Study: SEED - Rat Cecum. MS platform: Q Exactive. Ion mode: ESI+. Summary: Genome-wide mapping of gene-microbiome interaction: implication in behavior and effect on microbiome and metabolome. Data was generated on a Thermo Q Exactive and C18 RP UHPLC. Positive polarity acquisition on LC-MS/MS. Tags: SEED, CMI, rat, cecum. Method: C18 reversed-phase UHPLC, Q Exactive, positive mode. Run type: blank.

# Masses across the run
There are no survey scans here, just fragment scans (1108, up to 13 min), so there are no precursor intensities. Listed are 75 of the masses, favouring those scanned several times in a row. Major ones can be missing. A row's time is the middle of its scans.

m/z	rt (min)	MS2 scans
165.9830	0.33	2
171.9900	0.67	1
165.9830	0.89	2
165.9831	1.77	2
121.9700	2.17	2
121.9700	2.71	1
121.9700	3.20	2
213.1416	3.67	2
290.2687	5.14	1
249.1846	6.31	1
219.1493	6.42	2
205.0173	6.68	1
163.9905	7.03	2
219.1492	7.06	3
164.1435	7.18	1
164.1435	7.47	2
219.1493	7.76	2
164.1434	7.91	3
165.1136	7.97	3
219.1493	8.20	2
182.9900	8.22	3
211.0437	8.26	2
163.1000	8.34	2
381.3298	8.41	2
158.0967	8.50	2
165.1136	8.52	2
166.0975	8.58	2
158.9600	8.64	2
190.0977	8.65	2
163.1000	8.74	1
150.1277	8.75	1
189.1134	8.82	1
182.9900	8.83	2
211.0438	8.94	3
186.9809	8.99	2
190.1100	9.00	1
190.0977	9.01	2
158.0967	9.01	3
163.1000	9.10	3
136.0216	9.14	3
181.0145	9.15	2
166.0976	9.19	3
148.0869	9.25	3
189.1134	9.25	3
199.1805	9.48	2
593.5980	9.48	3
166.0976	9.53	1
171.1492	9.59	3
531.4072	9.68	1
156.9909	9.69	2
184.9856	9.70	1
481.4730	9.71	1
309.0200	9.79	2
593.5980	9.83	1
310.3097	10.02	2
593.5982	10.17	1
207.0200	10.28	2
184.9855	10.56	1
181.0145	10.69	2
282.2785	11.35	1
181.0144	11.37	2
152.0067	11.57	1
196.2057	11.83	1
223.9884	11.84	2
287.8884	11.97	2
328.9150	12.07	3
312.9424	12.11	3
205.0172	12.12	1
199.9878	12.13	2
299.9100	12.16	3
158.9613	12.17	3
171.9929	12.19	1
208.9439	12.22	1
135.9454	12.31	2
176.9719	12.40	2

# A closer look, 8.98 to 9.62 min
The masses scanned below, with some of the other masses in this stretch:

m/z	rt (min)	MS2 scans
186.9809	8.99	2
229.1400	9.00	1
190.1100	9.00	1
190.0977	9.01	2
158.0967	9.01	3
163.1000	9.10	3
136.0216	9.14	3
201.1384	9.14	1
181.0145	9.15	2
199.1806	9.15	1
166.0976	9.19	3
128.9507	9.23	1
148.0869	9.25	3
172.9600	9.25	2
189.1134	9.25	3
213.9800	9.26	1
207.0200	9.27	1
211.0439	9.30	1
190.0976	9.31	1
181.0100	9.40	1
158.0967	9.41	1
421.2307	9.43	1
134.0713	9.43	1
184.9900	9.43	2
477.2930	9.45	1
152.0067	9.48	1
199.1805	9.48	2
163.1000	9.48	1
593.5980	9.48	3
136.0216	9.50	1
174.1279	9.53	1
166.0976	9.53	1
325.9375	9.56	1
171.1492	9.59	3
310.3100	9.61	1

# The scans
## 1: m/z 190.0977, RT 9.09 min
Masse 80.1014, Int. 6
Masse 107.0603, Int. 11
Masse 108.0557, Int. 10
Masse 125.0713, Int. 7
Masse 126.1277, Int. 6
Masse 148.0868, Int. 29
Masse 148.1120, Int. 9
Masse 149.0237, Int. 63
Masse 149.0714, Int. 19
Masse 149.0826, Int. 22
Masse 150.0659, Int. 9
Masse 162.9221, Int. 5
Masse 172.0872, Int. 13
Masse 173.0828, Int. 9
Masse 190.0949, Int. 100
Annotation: Mass differences fit H2O to 172.0872, C2H2O to 148.0868.

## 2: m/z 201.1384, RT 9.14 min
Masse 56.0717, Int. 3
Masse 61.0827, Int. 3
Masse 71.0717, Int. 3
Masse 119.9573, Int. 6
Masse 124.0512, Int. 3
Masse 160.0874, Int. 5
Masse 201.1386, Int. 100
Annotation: Best ion formula, uncertain: C13H17N2+.

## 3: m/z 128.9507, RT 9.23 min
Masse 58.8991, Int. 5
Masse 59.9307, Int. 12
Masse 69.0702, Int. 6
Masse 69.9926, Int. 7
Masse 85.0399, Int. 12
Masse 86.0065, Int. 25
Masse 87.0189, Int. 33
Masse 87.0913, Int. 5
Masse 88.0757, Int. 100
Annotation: Reads as inorganic or metal-containing ion. This scan alone may not settle the call. (p = 0.78)

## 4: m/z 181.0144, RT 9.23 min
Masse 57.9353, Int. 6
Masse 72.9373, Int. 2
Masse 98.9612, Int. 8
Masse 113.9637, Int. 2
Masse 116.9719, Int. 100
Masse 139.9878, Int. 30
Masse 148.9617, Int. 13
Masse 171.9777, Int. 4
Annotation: Reads as inorganic or metal-containing ion. (p = 0.80)

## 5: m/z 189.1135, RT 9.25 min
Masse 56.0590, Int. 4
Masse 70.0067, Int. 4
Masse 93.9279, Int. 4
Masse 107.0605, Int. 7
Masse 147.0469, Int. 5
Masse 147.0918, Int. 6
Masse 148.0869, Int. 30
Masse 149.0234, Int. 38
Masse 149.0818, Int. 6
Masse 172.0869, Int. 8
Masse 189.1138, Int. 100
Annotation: Ion formula C10H13N4+; adduct and structure open. (p = 0.92).
Annotated peaks: 189.1138 precursor; 172.0869 C10H10N3+ loss of NH3; 149.0818 C7H9N4+ loss of C3H4; 148.0869 C8H10N3+ loss of C2H3N; 147.0918 C9H11N2+ loss of CH2N2; 107.0605 C6H7N2+ loss of C4H6N2

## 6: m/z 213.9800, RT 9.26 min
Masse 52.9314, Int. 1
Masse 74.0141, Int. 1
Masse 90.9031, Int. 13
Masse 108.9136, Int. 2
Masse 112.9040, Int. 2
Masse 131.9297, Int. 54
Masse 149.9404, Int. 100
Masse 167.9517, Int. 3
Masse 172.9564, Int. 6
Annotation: Reads as inorganic or metal-containing ion. (p = 0.80)

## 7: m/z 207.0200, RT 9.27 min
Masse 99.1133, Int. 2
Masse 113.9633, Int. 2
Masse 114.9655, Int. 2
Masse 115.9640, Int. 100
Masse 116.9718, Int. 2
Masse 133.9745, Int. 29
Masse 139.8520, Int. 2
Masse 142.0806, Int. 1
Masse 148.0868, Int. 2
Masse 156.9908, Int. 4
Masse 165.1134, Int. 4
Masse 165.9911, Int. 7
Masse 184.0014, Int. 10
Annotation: Reads as inorganic or metal-containing ion. This scan alone may not settle the call. (p = 0.78)

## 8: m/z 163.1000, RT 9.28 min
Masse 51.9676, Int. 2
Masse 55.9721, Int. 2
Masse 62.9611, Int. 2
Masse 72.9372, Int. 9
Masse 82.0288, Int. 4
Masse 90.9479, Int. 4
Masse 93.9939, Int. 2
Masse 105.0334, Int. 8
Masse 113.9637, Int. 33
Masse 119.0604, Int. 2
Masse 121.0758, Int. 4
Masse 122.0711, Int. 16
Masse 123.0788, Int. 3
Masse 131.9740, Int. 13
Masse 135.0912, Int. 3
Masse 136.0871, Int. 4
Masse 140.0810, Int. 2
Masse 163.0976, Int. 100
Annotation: Unknown.

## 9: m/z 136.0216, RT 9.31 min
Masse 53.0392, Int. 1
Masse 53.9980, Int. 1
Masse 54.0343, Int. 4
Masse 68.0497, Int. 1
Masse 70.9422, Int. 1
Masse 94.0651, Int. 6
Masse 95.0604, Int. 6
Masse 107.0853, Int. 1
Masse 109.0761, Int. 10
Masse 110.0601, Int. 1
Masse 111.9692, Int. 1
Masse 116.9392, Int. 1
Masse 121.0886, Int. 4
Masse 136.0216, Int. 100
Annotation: Best ion formula, uncertain: C7H6NS+. This scan alone may not settle the call.

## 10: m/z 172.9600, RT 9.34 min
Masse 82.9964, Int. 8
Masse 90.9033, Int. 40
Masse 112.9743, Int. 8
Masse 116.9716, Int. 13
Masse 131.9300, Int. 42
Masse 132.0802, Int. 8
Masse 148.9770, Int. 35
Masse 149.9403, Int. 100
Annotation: Reads as inorganic or metal-containing ion. (p = 0.80)

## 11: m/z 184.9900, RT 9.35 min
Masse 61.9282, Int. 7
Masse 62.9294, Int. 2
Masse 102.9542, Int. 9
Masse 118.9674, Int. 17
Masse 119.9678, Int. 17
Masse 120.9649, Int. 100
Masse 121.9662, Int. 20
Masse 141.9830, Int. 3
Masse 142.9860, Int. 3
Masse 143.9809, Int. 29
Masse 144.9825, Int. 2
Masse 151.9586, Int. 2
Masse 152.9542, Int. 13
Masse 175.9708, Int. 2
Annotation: Reads as inorganic or metal-containing ion. (p = 0.80)

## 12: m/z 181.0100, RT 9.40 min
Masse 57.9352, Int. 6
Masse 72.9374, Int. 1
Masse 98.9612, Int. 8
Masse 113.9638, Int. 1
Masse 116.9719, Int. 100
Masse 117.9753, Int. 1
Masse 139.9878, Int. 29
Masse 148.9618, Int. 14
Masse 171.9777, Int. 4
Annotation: Reads as inorganic or metal-containing ion. (p = 0.80)

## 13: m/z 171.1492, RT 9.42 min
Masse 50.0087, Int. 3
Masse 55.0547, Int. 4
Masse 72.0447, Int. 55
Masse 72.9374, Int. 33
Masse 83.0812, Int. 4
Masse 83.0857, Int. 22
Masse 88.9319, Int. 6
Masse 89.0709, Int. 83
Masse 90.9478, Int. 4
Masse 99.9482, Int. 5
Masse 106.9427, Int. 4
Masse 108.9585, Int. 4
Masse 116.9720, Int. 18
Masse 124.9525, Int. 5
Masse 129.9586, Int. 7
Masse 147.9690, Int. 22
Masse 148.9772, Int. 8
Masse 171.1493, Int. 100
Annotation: Tentatively 3-Cyclohexyl-1,1-dimethylurea, CN(C)C(=O)NC1CCCCC1 (C9H18N2O, [M+H]+). (p = 0.57).
Ranked candidates for C9H18N2O [M+H]+: 3-Cyclohexyl-1,1-dimethylurea, CN(C)C(=O)NC1CCCCC1 (0.57); something else (0.43)
Annotated peaks: 171.1493 precursor; 89.0709 C3H9N2O+ loss of C6H10; 83.0857 C6H11+ loss of C3H8N2O; 72.0447 C3H6NO+ loss of C6H13N; 55.0547 C4H7+

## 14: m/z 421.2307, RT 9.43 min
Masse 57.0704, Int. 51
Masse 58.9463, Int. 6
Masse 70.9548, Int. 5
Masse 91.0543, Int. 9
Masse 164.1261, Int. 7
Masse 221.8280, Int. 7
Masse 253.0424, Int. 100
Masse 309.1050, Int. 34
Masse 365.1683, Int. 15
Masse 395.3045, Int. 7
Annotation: Candidate ion formulas, none certain: C26H33N2OS+ 0.52. The first would be C26H32N2OS as [M+H]+. Assuming C26H33N2OS+: fragment formulas: 365.1683 C22H25N2OS+, 309.1050 C18H17N2OS+, 253.0424 C14H9N2OS+, 91.0543 C7H7+, 57.0704 C4H9+. Mass differences fit C4H8 to 365.1683.

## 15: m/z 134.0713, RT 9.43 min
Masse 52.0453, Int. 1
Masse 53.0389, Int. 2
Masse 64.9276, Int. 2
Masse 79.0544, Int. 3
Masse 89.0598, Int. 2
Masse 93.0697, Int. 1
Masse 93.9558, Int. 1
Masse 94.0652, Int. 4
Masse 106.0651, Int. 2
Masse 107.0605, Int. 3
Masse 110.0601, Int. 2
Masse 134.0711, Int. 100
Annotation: Likely formula C7H7N3 ([M+H]+, ion C7H8N3+).

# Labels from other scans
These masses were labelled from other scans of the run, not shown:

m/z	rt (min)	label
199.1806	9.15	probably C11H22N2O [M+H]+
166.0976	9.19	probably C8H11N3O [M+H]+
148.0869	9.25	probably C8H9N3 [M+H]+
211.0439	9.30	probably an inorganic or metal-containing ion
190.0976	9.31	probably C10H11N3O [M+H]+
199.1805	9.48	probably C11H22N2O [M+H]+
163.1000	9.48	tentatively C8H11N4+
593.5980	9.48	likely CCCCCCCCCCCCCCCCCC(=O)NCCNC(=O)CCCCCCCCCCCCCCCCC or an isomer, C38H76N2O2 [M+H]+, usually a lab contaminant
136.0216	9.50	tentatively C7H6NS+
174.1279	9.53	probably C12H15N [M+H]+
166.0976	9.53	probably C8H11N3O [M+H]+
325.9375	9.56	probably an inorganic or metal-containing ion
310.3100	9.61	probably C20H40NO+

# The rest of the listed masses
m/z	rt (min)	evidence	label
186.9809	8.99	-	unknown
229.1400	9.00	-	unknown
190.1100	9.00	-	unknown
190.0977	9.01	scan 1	unknown
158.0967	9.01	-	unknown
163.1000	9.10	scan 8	unknown
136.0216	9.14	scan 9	tentatively C7H6NS+
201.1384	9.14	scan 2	tentatively C13H17N2+
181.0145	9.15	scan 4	probably an inorganic or metal-containing ion
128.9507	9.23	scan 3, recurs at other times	probably an inorganic or metal-containing ion (perhaps background, or a peak's tail)
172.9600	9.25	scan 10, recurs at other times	probably an inorganic or metal-containing ion (perhaps background, or a peak's tail)
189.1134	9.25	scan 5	C10H13N4+
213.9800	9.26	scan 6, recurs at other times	probably an inorganic or metal-containing ion (perhaps background, or a peak's tail)
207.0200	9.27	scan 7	probably an inorganic or metal-containing ion
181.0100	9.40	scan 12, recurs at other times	probably an inorganic or metal-containing ion (perhaps background, or a peak's tail)
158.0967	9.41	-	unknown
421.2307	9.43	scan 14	unknown
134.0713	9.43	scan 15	probably C7H7N3 [M+H]+
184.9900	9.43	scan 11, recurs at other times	probably an inorganic or metal-containing ion (perhaps background, or a peak's tail)
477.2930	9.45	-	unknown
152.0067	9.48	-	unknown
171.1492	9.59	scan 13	tentatively 3-Cyclohexyl-1,1-dimethylurea, C9H18N2O [M+H]+